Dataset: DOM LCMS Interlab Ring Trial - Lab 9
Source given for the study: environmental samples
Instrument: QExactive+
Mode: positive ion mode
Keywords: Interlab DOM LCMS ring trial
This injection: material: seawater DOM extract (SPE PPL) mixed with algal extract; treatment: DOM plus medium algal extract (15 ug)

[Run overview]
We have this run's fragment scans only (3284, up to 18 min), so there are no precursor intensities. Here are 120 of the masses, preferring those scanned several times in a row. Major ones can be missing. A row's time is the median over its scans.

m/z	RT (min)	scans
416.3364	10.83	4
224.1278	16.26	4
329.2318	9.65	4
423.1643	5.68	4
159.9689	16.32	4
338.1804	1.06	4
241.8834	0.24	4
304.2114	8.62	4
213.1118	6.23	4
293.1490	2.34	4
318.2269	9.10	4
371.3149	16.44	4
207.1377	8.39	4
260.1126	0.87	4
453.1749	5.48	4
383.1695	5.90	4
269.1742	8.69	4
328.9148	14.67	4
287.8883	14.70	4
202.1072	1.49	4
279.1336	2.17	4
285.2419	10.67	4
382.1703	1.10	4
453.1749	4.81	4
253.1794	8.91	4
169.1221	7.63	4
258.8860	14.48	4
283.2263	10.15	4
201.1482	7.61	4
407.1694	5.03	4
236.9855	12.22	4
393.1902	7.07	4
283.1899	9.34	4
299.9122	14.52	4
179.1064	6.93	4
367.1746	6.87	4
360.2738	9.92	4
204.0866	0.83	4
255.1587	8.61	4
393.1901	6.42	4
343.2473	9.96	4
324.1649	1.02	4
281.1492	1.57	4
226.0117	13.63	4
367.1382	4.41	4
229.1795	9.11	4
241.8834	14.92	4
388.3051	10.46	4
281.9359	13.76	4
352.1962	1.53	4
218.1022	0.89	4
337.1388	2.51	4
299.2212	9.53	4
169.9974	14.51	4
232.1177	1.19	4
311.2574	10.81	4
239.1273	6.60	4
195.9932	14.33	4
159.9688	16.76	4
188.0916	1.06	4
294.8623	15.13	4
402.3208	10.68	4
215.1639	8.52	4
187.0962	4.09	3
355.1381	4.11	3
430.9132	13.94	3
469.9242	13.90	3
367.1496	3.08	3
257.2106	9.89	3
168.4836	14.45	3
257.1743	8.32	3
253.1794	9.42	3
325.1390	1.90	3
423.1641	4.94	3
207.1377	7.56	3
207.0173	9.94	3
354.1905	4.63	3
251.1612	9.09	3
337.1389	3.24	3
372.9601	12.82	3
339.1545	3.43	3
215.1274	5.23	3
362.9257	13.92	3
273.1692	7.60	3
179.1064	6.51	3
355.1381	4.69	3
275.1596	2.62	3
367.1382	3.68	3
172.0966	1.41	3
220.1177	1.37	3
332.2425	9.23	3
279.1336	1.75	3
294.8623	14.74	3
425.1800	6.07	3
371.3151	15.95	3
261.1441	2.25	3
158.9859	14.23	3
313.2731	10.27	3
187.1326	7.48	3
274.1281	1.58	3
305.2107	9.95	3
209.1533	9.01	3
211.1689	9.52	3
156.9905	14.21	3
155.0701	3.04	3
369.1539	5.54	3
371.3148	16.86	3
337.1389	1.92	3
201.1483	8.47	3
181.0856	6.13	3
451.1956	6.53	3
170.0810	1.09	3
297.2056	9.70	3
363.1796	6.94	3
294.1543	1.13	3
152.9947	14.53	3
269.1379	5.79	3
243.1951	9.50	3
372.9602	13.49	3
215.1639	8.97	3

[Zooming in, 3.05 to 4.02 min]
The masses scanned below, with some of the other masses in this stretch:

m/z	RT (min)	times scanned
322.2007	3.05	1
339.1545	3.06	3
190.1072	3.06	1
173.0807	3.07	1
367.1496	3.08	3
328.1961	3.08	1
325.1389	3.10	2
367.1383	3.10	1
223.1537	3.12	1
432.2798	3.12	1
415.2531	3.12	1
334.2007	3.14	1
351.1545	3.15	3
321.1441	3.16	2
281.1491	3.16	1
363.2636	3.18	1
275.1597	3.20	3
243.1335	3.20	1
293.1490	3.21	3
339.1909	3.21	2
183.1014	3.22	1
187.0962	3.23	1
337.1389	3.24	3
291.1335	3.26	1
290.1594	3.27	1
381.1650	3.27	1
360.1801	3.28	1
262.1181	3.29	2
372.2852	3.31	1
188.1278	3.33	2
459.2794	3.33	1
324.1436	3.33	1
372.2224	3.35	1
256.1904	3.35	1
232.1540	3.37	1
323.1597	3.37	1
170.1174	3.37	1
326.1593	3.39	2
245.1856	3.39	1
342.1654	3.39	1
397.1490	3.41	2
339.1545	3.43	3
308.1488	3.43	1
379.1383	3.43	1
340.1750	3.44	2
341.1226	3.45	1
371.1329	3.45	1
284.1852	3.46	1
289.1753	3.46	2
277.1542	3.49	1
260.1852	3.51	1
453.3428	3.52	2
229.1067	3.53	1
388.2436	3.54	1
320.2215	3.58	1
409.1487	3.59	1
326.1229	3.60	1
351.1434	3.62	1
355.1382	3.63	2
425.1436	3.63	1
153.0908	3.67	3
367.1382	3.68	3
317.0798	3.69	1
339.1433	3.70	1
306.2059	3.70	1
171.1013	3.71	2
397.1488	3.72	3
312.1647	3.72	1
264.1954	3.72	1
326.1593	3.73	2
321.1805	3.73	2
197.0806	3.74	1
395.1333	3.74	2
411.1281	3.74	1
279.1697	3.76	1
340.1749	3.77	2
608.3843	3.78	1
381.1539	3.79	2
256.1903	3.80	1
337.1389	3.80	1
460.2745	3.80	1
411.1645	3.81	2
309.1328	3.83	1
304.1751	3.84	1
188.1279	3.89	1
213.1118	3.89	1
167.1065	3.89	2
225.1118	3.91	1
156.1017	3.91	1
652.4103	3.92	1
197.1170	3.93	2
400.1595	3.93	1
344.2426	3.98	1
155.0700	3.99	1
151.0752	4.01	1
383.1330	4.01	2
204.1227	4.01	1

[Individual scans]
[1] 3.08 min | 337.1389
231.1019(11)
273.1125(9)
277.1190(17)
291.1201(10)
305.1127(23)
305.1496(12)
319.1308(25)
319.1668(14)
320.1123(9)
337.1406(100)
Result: Best ion formula, uncertain: C16H21N2O6+. (p = 0.74).
Peaks:
  337.1406 = C16H21N2O6+ (precursor)
  277.1190 = C14H17N2O4+ (C2H4O2 lost)
  231.1019 = C14H15O3+ (C2H6N2O3 lost)

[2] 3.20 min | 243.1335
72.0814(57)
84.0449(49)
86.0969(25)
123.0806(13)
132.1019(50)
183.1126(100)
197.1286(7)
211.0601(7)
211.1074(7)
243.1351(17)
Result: C11H19N2O4+; most likely C11H18N2O4 as [M+H]+. No structure assigned. (p = 0.71).
Peaks:
  243.1351 = C11H19N2O4+ (precursor)
  211.1074 = C10H15N2O3+ (CH4O lost)
  197.1286 = C10H17N2O2+ (CH2O2 lost)
  183.1126 = C9H15N2O2+ (C2H4O2 lost)
  132.1019 = C6H14NO2+ (C5H5NO2 lost)
  123.0806 = C8H11O+ (C3H8N2O3 lost)
  86.0969 = C5H12N+ (C6H7NO4 lost)
  84.0449 = C4H6NO+ (C7H13NO3 lost)
  72.0814 = C4H10N+ (C7H9NO4 lost)

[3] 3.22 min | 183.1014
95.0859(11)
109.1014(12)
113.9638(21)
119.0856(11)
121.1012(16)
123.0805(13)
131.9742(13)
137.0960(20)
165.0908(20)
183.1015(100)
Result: Losses from the precursor: H2O to 165.0908, CH2O2 to 137.0960, C2H4O2 to 123.0805, C2H2O3 to 109.1014. Small ions: 137.0960 C9H13O+, 123.0805 C8H11O+, 121.1012 C9H13+, 119.0856 C9H11+, 109.1014 C8H13+, 95.0859 C7H11+.

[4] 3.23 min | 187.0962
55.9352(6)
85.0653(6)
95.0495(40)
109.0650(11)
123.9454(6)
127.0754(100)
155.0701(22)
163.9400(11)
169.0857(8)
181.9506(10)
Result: C9H15O4+; most likely C9H14O4 as [M+H]+. No structure assigned. (p = 0.84).
Peaks:
  169.0857 = C9H13O3+ (H2O lost)
  155.0701 = C8H11O3+ (CH4O lost)
  127.0754 = C7H11O2+ (C2H4O2 lost)
  109.0650 = C7H9O+ (C2H6O3 lost)
  95.0495 = C6H7O+ (C3H8O3 lost)
  85.0653 = C5H9O+ (C4H6O3 lost)

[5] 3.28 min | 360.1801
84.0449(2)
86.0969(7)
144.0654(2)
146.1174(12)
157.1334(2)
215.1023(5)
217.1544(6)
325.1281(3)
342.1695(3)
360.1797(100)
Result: Best ion formula, uncertain: C20H26NO5+. (p = 0.58).
Peaks:
  360.1797 = C20H26NO5+ (precursor)
  146.1174 = C7H16NO2+
  144.0654 = C6H10NO3+
  86.0969 = C5H12N+
  84.0449 = C4H6NO+

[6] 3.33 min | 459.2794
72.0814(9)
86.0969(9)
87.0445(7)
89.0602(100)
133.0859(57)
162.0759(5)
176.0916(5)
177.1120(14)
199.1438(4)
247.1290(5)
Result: [M+H]+ of C20H42O11, probably decaethylene glycol, OCCOCCOCCOCCOCCOCCOCCOCCOCCOCCO. (p = 0.87). Likely class: Organooxygen compounds.
Structure candidates for C20H42O11 [M+H]+, most likely first:
  decaethylene glycol, OCCOCCOCCOCCOCCOCCOCCOCCOCCOCCO (0.87)
  not listed (0.13)
Peaks:
  177.1120 = C8H17O4+ from *CCOCCOCCOCCO
  133.0859 = C6H13O3+ from *CCOCCOCCO
  89.0602 = C4H9O2+ from *CCOCCO
  87.0445 = C4H7O2+

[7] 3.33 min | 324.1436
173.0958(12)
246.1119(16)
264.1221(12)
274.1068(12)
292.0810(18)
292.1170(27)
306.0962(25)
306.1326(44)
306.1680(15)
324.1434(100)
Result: Unassigned.

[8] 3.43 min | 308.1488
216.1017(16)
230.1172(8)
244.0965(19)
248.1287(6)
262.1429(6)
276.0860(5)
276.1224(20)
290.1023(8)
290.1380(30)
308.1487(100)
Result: Ion formula C16H22NO5+; adduct and structure open.

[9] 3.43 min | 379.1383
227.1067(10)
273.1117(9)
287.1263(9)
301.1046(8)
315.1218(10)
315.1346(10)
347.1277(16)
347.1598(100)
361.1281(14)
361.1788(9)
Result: C19H23O8+; most likely C19H22O8 as [M+H]+. No structure assigned.

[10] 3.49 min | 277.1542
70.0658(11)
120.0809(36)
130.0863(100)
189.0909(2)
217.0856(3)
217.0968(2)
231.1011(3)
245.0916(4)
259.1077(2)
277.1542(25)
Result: C15H21N2O3+; most likely C15H20N2O3 as [M+H]+. No structure assigned. (p = 0.84). Likely class: Carboxylic acids and derivatives.
Peaks:
  277.1542 = C15H21N2O3+ (precursor)
  130.0863 = C6H12NO2+ (C9H9NO lost)
  120.0809 = C8H10N+ (C7H11NO3 lost)
  70.0658 = C4H8N+

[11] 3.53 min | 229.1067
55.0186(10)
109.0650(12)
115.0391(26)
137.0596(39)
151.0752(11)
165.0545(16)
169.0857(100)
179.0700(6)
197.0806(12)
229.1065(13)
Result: C11H17O5+; most likely C11H16O5 as [M+H]+. No structure assigned. (p = 0.90).
Peaks:
  229.1065 = C11H17O5+ (precursor)
  197.0806 = C10H13O4+ (CH4O lost)
  179.0700 = C10H11O3+
  169.0857 = C9H13O3+ (C2H4O2 lost)
  165.0545 = C9H9O3+
  151.0752 = C9H11O2+ (C2H6O3 lost)
  137.0596 = C8H9O2+ (C3H8O3 lost)
  115.0391 = C5H7O3+ (C6H10O2 lost)
  109.0650 = C7H9O+ (C4H8O4 lost)
  55.0186 = C3H3O+ (C8H14O4 lost)

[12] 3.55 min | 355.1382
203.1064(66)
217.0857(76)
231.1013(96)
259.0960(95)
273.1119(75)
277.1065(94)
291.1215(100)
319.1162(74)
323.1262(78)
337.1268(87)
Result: C17H23O8+; most likely C17H22O8 as [M+H]+. No structure assigned. (p = 0.94).
Peaks:
  273.1119 = C16H17O4+
  259.0960 = C15H15O4+
  231.1013 = C14H15O3+ (C3H8O5 lost)
  217.0857 = C13H13O3+ (C4H10O5 lost)
  203.1064 = C13H15O2+ (C4H8O6 lost)

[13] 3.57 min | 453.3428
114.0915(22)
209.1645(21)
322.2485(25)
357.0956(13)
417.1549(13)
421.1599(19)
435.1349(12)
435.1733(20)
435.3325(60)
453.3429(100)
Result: Ion formula C24H45N4O4+; adduct and structure open. A better scan would help confirm this.

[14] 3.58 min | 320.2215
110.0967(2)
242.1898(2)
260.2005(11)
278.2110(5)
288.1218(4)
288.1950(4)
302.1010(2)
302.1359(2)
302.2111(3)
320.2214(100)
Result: Ion formula C19H30NO3+; adduct and structure open.

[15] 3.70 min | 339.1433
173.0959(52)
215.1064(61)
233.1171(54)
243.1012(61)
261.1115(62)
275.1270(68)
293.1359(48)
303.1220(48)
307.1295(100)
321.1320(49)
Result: C17H23O7+; most likely C17H22O7 as [M+H]+. No structure assigned. (p = 0.92).
Peaks:
  243.1012 = C15H15O3+
  233.1171 = C14H17O3+ (C3H6O4 lost)
  215.1064 = C14H15O2+ (C3H8O5 lost)
  173.0959 = C12H13O+ (C5H10O6 lost)

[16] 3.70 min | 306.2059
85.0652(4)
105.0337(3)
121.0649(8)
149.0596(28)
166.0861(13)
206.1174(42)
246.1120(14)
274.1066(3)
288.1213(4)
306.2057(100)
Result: C18H28NO3+; most likely C18H27NO3 as [M+H]+. No structure assigned. (p = 0.95).
Structure candidates for C18H27NO3 [M+H]+, most likely first:
  CC1(C)CC(O)CC(C)(C)N1CCOC(=O)c1ccccc1 (in silico) (0.13)
  not listed (0.87)
Peaks:
  306.2057 = C18H28NO3+ (precursor)
  206.1174 = C12H16NO2+ (C6H12O lost)
  166.0861 = C9H12NO2+ (C9H16O lost)
  149.0596 = C9H9O2+ (C9H19NO lost)
  121.0649 = C8H9O+ (C10H19NO2 lost)
  105.0337 = C7H5O+
  85.0652 = C5H9O+

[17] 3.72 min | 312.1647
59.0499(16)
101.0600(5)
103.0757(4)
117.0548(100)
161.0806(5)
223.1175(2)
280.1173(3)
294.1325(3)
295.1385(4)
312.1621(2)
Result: C12H26NO8+; most likely C12H22O8 as [M+NH4]+. No structure assigned. (p = 0.98).
Structure candidates for C12H22O8 [M+NH4]+, most likely first:
  COC(=O)COCCOCCOCCOCC(=O)OC (0.09)
  CC(O)C(=O)OCCOCCOCCOC(=O)C(C)O (0.08)
  O=C(O)CCOCCOCCOCCOCCC(=O)O (0.06)
  COCC(=O)OCCOCCOCCOC(=O)COC (0.04)
  not listed (0.73)
Peaks:
  161.0806 = C7H13O4+ (C5H13NO4 lost)
  117.0548 = C5H9O3+ (C7H17NO5 lost)
  103.0757 = C5H11O2+
  101.0600 = C5H9O2+
  59.0499 = C3H7O+

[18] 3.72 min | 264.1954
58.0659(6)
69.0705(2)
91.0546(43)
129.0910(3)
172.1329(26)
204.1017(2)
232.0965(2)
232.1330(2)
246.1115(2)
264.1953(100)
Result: C16H26NO2+; most likely C16H26NO2 as [M]+. No structure assigned. (p = 0.91).
Structure candidates, most likely first:
  COC(=O)CCCCC[N+](C)(C)Cc1ccccc1 as [M]+ (in silico) (0.21)
  methyl 6-[benzyl(ethyl)amino]hexanoate, CCN(CCCCCC(=O)OC)Cc1ccccc1 as [M+H]+ (0.09)
  not listed (0.70)
Peaks:
  264.1953 = C16H26NO2+ (precursor)
  172.1329 = C9H18NO2+ (C7H8 lost)
  129.0910 = C7H13O2+ (C9H13N lost)
  91.0546 = C7H7+ (C9H19NO2 lost)
  69.0705 = C5H9+ (C11H17NO2 lost)
  58.0659 = C3H8N+

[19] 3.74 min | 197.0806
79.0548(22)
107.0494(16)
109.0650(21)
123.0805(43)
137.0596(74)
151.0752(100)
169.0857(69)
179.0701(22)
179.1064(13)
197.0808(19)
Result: Ion formula C10H13O4+; adduct and structure open. (p = 1.00).
Peaks:
  197.0808 = C10H13O4+ (precursor)
  179.0701 = C10H11O3+ (H2O lost)
  169.0857 = C9H13O3+ (CO lost)
  151.0752 = C9H11O2+ (CH2O2 lost)
  137.0596 = C8H9O2+ (C2H4O2 lost)
  123.0805 = C8H11O+ (C2H2O3 lost)
  109.0650 = C7H9O+ (C3H4O3 lost)
  107.0494 = C7H7O+ (C3H6O3 lost)
  79.0548 = C6H7+ (C4H6O4 lost)

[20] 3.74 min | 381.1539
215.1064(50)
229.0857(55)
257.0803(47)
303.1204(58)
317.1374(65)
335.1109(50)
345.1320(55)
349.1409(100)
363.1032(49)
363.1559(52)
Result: Ion formula C19H25O8+; adduct and structure open. A better scan would help confirm this.

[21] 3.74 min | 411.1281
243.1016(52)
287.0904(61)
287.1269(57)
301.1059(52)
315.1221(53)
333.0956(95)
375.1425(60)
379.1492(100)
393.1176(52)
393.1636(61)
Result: Best ion formula, uncertain: C19H23O10+.

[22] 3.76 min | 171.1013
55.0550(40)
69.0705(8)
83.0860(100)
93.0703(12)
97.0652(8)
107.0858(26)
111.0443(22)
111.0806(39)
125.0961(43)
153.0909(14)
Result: Ion formula C9H15O3+; adduct and structure open. (p = 1.00).
Peaks:
  153.0909 = C9H13O2+ (H2O lost)
  125.0961 = C8H13O+ (CH2O2 lost)
  111.0806 = C7H11O+ (C2H4O2 lost)
  111.0443 = C6H7O2+ (C3H8O lost)
  107.0858 = C8H11+ (CH2O2 + H2O lost)
  97.0652 = C6H9O+ (C3H6O2 lost)
  93.0703 = C7H9+ (C2H6O3 lost)
  83.0860 = C6H11+ (C3H4O3 lost)
  69.0705 = C5H9+ (C4H6O3 lost)
  55.0550 = C4H7+ (C5H8O3 lost)

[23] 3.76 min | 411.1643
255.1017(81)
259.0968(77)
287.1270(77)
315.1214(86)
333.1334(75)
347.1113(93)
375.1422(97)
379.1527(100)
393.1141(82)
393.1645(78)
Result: Best ion formula, uncertain: C20H27O9+. A better scan would help confirm this.

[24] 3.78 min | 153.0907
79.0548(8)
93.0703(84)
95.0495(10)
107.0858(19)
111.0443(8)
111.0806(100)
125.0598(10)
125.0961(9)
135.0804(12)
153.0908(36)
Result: Ion formula C9H13O2+; adduct and structure open. (p = 1.00).
Peaks:
  153.0908 = C9H13O2+ (precursor)
  135.0804 = C9H11O+ (H2O lost)
  125.0961 = C8H13O+ (CO lost)
  125.0598 = C7H9O2+ (C2H4 lost)
  111.0806 = C7H11O+ (C2H2O lost)
  111.0443 = C6H7O2+ (C3H6 lost)
  107.0858 = C8H11+ (CH2O2 lost)
  95.0495 = C6H7O+ (C3H6O lost)
  93.0703 = C7H9+ (C2H4O2 lost)
  79.0548 = C6H7+ (C3H6O2 lost)

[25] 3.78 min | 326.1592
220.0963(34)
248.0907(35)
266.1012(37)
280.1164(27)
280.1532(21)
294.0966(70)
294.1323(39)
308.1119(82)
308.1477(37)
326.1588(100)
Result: Ion formula C16H24NO6+; adduct and structure open. A better scan would help confirm this.

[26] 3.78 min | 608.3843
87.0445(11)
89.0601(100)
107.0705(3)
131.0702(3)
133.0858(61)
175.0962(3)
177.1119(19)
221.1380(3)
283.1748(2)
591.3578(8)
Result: [M+NH4]+ of C26H54O14. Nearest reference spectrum HO-PEG13-OH, OCCOCCOCCOCCOCCOCCOCCOCCOCCOCCOCCOCCOCCO; the fit is partial, so an isomer is as likely.
Peaks:
  221.1380 = C10H21O5+
  177.1119 = C8H17O4+
  133.0858 = C6H13O3+
  89.0601 = C4H9O2+
  87.0445 = C4H7O2+

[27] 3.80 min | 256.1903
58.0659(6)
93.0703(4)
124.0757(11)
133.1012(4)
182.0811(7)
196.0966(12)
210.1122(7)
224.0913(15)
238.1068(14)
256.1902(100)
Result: Best ion formula, uncertain: C14H26NO3+. The call may need more than this one scan.

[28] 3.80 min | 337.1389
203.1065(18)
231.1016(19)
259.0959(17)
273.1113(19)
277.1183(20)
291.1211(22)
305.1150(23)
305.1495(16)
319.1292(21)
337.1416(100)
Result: Best ion formula, uncertain: C16H21N2O6+. The call may need more than this one scan. (p = 0.67).
Peaks:
  337.1416 = C16H21N2O6+ (precursor)
  319.1292 = C16H19N2O5+ (H2O lost)
  277.1183 = C14H17N2O4+ (C2H4O2 lost)
  231.1016 = C14H15O3+ (C2H6N2O3 lost)
  203.1065 = C13H15O2+ (C3H6N2O4 lost)

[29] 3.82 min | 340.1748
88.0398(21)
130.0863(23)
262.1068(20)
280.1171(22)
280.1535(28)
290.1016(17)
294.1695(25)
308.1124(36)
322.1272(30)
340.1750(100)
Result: Ion formula C17H26NO6+; adduct and structure open. A better scan would help confirm this.

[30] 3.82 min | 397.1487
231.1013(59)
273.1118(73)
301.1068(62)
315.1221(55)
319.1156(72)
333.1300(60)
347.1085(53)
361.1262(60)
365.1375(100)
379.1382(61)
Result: C19H25O9+; most likely C19H24O9 as [M+H]+. No structure assigned. (p = 0.91).
Peaks:
  301.1068 = C17H17O5+
  273.1118 = C16H17O4+ (C3H8O5 lost)
  231.1013 = C14H15O3+ (C5H10O6 lost)

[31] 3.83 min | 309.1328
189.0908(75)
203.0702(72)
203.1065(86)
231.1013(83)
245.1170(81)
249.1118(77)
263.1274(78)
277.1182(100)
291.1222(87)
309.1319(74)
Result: C16H21O6+; most likely C16H20O6 as [M+H]+. No structure assigned. (p = 0.78).
Peaks:
  309.1319 = C16H21O6+ (precursor)
  263.1274 = C15H19O4+ (CH2O2 lost)
  249.1118 = C14H17O4+ (C2H4O2 lost)
  245.1170 = C15H17O3+ (CH2O2 + H2O lost)
  231.1013 = C14H15O3+ (C2H6O3 lost)
  203.1065 = C13H15O2+ (C3H6O4 lost)
  203.0702 = C12H11O3+ (C4H10O3 lost)
  189.0908 = C12H13O2+ (C4H8O4 lost)

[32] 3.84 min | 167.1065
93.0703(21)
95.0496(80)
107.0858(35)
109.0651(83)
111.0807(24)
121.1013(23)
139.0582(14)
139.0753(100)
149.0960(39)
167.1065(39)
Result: Ion formula C10H15O2+; adduct and structure open. (p = 1.00).
Peaks:
  167.1065 = C10H15O2+ (precursor)
  149.0960 = C10H13O+ (H2O lost)
  139.0753 = C8H11O2+ (C2H4 lost)
  121.1013 = C9H13+ (CH2O2 lost)
  111.0807 = C7H11O+ (C3H4O lost)
  109.0651 = C7H9O+ (C3H6O lost)
  107.0858 = C8H11+ (C2H4O2 lost)
  95.0496 = C6H7O+ (C4H8O lost)
  93.0703 = C7H9+ (C3H6O2 lost)

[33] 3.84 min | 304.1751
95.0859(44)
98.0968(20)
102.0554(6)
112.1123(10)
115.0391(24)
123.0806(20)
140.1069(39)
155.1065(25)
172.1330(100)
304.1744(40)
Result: C14H26NO6+; most likely C14H25NO6 as [M+H]+. No structure assigned. (p = 0.97).
Peaks:
  304.1744 = C14H26NO6+ (precursor)
  172.1330 = C9H18NO2+ (C5H8O4 lost)
  155.1065 = C9H15O2+ (C5H11NO4 lost)
  140.1069 = C8H14NO+ (C6H12O5 lost)
  123.0806 = C8H11O+ (C6H15NO5 lost)
  115.0391 = C5H7O3+ (C9H19NO3 lost)
  112.1123 = C7H14N+ (C7H12O6 lost)
  102.0554 = C4H8NO2+
  98.0968 = C6H12N+
  95.0859 = C7H11+

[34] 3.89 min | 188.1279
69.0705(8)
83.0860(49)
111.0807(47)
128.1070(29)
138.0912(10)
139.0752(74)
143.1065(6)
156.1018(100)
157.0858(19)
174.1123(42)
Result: C9H18NO3+; most likely C9H17NO3 as [M+H]+. No structure assigned. (p = 0.93). Likely class: Fatty Acyls.
Structure candidates for C9H17NO3 [M+H]+, most likely first:
  methyl 8-amino-8-oxooctanoate, COC(=O)CCCCCCC(N)=O (0.35)
  9-amino-9-oxononanoic acid, NC(=O)CCCCCCCC(=O)O (0.04)
  not listed (0.61)
Peaks:
  174.1123 = C8H16NO3+ (CH2 lost)
  157.0858 = C8H13O3+ (CH5N lost)
  156.1018 = C8H14NO2+ (CH4O lost)
  143.1065 = C8H15O2+ (CH3NO lost)
  139.0752 = C8H11O2+
  138.0912 = C8H12NO+
  128.1070 = C7H14NO+ (C2H4O2 lost)
  111.0807 = C7H11O+ (C2H7NO2 lost)
  83.0860 = C6H11+ (C3H7NO3 lost)
  69.0705 = C5H9+ (C4H9NO3 lost)

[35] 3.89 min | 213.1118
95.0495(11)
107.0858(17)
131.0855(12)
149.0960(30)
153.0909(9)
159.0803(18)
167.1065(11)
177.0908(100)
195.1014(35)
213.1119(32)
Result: C11H17O4+; most likely C11H16O4 as [M+H]+. No structure assigned. (p = 0.75).
Peaks:
  213.1119 = C11H17O4+ (precursor)
  195.1014 = C11H15O3+ (H2O lost)
  177.0908 = C11H13O2+ (2 H2O lost)
  167.1065 = C10H15O2+ (CH2O2 lost)
  159.0803 = C11H11O+ (3 H2O lost)
  153.0909 = C9H13O2+ (C2H4O2 lost)
  149.0960 = C10H13O+ (CH2O2 + H2O lost)
  131.0855 = C10H11+
  107.0858 = C8H11+ (C3H6O4 lost)
  95.0495 = C6H7O+ (C5H10O3 lost)

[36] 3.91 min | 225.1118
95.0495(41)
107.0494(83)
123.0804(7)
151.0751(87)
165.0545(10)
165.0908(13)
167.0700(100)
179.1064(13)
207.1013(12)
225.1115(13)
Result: Ion formula C12H17O4+; adduct and structure open. (p = 1.00).
Peaks:
  225.1115 = C12H17O4+ (precursor)
  207.1013 = C12H15O3+ (H2O lost)
  179.1064 = C11H15O2+ (CH2O2 lost)
  167.0700 = C9H11O3+ (C3H6O lost)
  165.0908 = C10H13O2+ (C2H4O2 lost)
  165.0545 = C9H9O3+ (C3H8O lost)
  151.0751 = C9H11O2+ (C3H6O2 lost)
  123.0804 = C8H11O+ (C4H6O3 lost)
  107.0494 = C7H7O+ (C5H10O3 lost)
  95.0495 = C6H7O+ (C6H10O3 lost)

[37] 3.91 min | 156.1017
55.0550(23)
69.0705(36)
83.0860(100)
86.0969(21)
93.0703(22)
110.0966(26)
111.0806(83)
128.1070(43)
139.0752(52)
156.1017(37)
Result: Ion formula C8H14NO2+; adduct and structure open. (p = 1.00).
Peaks:
  156.1017 = C8H14NO2+ (precursor)
  139.0752 = C8H11O2+ (NH3 lost)
  128.1070 = C7H14NO+ (CO lost)
  111.0806 = C7H11O+ (CH3NO lost)
  110.0966 = C7H12N+ (CH2O2 lost)
  93.0703 = C7H9+ (CH5NO2 lost)
  86.0969 = C5H12N+ (C3H2O2 lost)
  83.0860 = C6H11+ (C2H3NO2 lost)
  69.0705 = C5H9+ (C3H5NO2 lost)
  55.0550 = C4H7+ (C4H7NO2 lost)

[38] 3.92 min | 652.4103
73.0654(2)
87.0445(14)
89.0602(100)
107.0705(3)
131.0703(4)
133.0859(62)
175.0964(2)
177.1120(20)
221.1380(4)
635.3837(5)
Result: [M+NH4]+ of C28H58O15. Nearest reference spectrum HO-PEG14-OH, OCCOCCOCCOCCOCCOCCOCCOCCOCCOCCOCCOCCOCCOCCO; the fit is partial, so an isomer is as likely.
Peaks:
  221.1380 = C10H21O5+
  177.1120 = C8H17O4+
  175.0964 = C8H15O4+
  133.0859 = C6H13O3+
  131.0703 = C6H11O3+
  89.0602 = C4H9O2+
  87.0445 = C4H7O2+
  73.0654 = C4H9O+

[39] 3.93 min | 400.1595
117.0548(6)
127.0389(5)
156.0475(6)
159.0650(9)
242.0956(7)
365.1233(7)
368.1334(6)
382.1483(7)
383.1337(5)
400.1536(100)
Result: Losses from the precursor: NH3 to 383.1337, H2O + NH3 to 365.1233. Small ions: 127.0389 C6H7O3+, 117.0548 C5H9O3+.

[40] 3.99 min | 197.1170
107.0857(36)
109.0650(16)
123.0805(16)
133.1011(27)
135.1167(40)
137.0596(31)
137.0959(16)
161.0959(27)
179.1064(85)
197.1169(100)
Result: C11H17O3+; most likely C11H16O3 as [M+H]+. No structure assigned. (p = 0.97).
Structure candidates for C11H16O3 [M+H]+, most likely first:
  Loliolide, CC1(C)CC(O)CC2(C)OC(=O)C=C12 (0.31)
  not listed (0.69)
Peaks:
  197.1169 = C11H17O3+ (precursor)
  179.1064 = C11H15O2+ (H2O lost)
  161.0959 = C11H13O+ (2 H2O lost)
  137.0959 = C9H13O+ (C2H4O2 lost)
  137.0596 = C8H9O2+ (C3H8O lost)
  135.1167 = C10H15+ (CH2O3 lost)
  133.1011 = C10H13+ (CH2O2 + H2O lost)
  123.0805 = C8H11O+ (C3H6O2 lost)
  109.0650 = C7H9O+ (C4H8O2 lost)
  107.0857 = C8H11+ (C3H6O3 lost)

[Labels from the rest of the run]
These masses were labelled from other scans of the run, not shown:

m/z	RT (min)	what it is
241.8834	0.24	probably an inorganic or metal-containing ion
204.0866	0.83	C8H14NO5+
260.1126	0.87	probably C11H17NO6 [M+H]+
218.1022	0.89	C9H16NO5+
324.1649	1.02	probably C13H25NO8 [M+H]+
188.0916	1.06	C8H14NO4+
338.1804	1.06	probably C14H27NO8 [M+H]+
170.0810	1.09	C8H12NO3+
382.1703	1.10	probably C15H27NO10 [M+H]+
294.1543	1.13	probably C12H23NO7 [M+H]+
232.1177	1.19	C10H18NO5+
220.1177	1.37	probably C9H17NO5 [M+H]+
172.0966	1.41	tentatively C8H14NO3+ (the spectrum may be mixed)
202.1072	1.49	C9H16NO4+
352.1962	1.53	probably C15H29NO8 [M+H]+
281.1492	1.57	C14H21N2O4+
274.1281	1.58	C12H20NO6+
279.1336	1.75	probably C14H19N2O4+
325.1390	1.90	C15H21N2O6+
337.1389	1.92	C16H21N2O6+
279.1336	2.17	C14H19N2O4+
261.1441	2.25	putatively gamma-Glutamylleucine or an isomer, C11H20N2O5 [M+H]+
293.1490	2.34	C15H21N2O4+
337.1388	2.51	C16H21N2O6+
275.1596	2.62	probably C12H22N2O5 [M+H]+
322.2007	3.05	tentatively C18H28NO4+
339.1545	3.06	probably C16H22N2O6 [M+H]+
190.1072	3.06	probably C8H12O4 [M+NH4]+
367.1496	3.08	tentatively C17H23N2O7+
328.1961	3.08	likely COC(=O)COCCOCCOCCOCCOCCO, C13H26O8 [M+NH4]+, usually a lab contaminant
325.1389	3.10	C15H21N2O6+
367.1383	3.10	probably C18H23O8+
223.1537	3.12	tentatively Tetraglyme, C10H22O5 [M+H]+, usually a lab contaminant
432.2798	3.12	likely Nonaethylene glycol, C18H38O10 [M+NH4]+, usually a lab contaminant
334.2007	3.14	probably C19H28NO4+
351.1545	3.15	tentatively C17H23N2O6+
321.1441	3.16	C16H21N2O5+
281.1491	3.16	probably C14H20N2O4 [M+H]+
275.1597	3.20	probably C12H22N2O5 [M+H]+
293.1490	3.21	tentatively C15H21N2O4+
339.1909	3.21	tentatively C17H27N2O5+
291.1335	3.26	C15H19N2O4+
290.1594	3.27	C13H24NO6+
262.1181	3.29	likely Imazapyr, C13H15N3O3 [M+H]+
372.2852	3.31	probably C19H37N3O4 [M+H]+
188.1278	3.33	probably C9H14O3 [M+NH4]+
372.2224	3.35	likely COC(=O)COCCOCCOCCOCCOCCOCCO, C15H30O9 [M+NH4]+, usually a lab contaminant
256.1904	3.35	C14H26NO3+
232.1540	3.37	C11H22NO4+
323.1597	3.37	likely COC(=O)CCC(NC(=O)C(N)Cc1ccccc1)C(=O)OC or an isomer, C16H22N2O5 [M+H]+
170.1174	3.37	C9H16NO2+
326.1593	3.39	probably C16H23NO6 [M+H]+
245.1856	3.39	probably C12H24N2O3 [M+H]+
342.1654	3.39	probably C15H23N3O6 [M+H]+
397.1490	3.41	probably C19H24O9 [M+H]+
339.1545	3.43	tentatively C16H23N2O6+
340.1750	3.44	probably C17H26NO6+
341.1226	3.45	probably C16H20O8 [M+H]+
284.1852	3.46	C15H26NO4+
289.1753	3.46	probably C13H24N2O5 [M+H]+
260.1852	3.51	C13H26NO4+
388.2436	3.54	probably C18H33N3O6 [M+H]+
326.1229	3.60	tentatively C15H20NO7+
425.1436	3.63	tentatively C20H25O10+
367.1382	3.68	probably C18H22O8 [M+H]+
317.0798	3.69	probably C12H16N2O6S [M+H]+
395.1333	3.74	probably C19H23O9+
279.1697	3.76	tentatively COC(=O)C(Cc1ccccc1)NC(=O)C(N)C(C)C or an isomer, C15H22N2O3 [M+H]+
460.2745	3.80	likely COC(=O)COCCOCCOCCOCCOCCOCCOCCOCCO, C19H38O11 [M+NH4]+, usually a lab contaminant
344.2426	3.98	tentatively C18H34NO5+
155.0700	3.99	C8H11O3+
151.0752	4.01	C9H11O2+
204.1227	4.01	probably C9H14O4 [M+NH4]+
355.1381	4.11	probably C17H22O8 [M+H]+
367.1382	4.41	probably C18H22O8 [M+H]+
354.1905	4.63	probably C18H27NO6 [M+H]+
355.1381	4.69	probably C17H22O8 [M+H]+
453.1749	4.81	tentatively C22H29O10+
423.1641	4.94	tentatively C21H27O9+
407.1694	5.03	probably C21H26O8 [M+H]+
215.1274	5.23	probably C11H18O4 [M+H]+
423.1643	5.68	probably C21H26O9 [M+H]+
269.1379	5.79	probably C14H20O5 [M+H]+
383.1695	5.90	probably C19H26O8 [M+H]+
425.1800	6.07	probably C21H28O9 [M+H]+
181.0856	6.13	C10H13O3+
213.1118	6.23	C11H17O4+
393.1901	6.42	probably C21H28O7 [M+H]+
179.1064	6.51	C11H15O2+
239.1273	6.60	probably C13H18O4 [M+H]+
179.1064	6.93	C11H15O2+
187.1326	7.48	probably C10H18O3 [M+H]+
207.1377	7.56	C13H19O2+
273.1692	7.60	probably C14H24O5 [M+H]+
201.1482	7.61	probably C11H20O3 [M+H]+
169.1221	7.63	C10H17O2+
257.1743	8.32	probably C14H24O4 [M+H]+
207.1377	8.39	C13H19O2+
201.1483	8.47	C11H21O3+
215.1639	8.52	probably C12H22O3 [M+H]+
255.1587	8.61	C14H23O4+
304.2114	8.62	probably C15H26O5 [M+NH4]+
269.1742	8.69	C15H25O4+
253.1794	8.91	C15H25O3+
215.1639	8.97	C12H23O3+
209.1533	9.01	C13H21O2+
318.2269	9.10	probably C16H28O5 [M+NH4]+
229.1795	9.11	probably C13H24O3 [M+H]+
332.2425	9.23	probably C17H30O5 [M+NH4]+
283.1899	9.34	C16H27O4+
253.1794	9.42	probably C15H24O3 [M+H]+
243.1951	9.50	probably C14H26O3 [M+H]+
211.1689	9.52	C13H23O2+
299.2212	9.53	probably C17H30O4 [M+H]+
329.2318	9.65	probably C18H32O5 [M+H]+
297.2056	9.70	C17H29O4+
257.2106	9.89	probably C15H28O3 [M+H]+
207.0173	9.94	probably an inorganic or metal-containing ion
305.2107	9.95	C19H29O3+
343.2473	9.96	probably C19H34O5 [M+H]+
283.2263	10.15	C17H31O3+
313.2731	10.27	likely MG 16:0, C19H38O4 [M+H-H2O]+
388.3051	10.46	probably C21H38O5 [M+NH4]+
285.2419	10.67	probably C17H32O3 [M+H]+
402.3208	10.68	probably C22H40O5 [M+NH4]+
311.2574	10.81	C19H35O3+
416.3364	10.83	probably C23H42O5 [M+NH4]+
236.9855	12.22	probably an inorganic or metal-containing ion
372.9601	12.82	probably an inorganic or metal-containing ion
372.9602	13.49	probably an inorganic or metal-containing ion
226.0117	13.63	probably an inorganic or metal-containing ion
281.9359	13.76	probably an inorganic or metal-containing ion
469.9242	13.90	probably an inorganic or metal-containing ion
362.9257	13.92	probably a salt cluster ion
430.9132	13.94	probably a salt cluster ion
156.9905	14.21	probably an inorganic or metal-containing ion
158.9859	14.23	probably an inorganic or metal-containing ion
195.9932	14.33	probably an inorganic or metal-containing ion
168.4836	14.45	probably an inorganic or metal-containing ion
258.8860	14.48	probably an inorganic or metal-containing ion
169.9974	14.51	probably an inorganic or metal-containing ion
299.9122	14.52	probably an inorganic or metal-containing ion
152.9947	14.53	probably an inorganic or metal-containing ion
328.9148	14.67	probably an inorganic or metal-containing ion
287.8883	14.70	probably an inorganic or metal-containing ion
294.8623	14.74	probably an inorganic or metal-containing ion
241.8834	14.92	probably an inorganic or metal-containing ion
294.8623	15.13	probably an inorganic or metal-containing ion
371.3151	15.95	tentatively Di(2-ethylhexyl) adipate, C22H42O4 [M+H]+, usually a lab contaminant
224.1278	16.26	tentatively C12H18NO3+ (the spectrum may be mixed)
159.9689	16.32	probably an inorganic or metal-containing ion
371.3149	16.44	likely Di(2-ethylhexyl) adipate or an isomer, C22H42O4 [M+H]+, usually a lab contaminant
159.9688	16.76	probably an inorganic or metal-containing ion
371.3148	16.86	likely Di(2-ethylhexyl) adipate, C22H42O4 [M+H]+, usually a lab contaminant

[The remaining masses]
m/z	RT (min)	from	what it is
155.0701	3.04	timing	probably [M+H-H2O]+ of the molecule that gives 190.1072 (C8H12O4)
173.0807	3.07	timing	probably [M+H]+ of the molecule that gives 190.1072 (C8H12O4)
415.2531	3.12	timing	probably [M+H]+ of the molecule that gives 432.2798 (likely Nonaethylene glycol), usually a lab contaminant
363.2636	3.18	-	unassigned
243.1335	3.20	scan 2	probably C11H18N2O4 [M+H]+
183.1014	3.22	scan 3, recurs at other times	unassigned (perhaps background, or a peak's tail)
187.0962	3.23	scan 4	probably C9H14O4 [M+H]+
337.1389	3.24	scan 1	tentatively C16H21N2O6+
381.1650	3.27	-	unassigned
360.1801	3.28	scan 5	tentatively C20H26NO5+
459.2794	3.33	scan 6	likely decaethylene glycol, C20H42O11 [M+H]+, usually a lab contaminant
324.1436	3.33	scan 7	unassigned
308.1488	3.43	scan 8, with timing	probably [M+H-H2O]+ of the molecule that gives 326.1593 (C16H23NO6)
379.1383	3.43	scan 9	probably C19H22O8 [M+H]+
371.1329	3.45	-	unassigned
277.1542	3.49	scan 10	probably C15H20N2O3 [M+H]+
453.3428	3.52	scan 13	probably C24H45N4O4+
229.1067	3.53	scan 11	probably C11H16O5 [M+H]+
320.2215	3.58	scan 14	probably C19H30NO3+
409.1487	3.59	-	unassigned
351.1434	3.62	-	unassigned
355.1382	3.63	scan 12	probably C17H22O8 [M+H]+
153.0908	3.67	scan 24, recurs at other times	C9H13O2+ (perhaps background, or a peak's tail)
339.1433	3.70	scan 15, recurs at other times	probably C17H22O7 [M+H]+ (perhaps background, or a peak's tail)
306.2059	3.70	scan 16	probably C18H27NO3 [M+H]+
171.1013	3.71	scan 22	C9H15O3+
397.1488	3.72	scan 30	probably C19H24O9 [M+H]+
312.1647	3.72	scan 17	probably C12H22O8 [M+NH4]+
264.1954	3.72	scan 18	probably C16H26NO2 [M]+
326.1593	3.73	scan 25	probably C16H24NO6+
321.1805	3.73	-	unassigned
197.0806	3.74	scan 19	C10H13O4+
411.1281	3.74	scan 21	tentatively C19H23O10+
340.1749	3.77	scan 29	probably C17H26NO6+
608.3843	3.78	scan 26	tentatively HO-PEG13-OH or an isomer, C26H54O14 [M+NH4]+, usually a lab contaminant
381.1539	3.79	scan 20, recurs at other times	probably C19H25O8+ (perhaps background, or a peak's tail)
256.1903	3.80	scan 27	tentatively C14H26NO3+
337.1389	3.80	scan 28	tentatively C16H21N2O6+
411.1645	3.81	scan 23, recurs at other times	tentatively C20H27O9+ (perhaps background, or a peak's tail)
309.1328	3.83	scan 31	probably C16H20O6 [M+H]+
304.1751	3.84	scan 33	probably C14H25NO6 [M+H]+
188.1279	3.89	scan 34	probably C9H17NO3 [M+H]+
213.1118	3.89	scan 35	probably C11H16O4 [M+H]+
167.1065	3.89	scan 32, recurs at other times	C10H15O2+ (perhaps background, or a peak's tail)
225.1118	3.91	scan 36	C12H17O4+
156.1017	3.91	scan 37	C8H14NO2+
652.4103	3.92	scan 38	tentatively HO-PEG14-OH or an isomer, C28H58O15 [M+NH4]+, usually a lab contaminant
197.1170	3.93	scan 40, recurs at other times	probably C11H16O3 [M+H]+ (perhaps background, or a peak's tail)
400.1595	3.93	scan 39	unassigned
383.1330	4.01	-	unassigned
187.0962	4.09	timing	probably [M+H]+ of the molecule that gives 204.1227 (C9H14O4)
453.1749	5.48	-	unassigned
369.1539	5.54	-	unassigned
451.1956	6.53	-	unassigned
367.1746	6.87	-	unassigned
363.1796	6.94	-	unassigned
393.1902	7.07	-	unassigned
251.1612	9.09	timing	probably [M+Na]+ of the molecule that gives 229.1795 (C13H24O3)
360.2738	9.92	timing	probably [M+NH4]+ of the molecule that gives 343.2473 (C19H34O5)

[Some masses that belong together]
- At 3.06 min, 3 masses probably come from one molecule, C8H12O4: 190.1072 [M+NH4]+, 173.0807 [M+H]+ and 155.0701 [M+H-H2O]+.
- At 3.12 min, 2 masses probably come from one molecule, likely Nonaethylene glycol (C18H38O10), usually a lab contaminant: 432.2798 [M+NH4]+ and 415.2531 [M+H]+.
- At 3.39 min, 2 masses probably come from one molecule, C16H23NO6: 326.1593 [M+H]+ and 308.1488 [M+H-H2O]+.
- At 4.01 min, 2 masses probably come from one molecule, C9H14O4: 204.1227 [M+NH4]+ and 187.0962 [M+H]+.
- At 9.11 min, 2 masses probably come from one molecule, C13H24O3: 229.1795 [M+H]+ and 251.1612 [M+Na]+.
- At 9.96 min, 2 masses probably come from one molecule, C19H34O5: 343.2473 [M+H]+ and 360.2738 [M+NH4]+.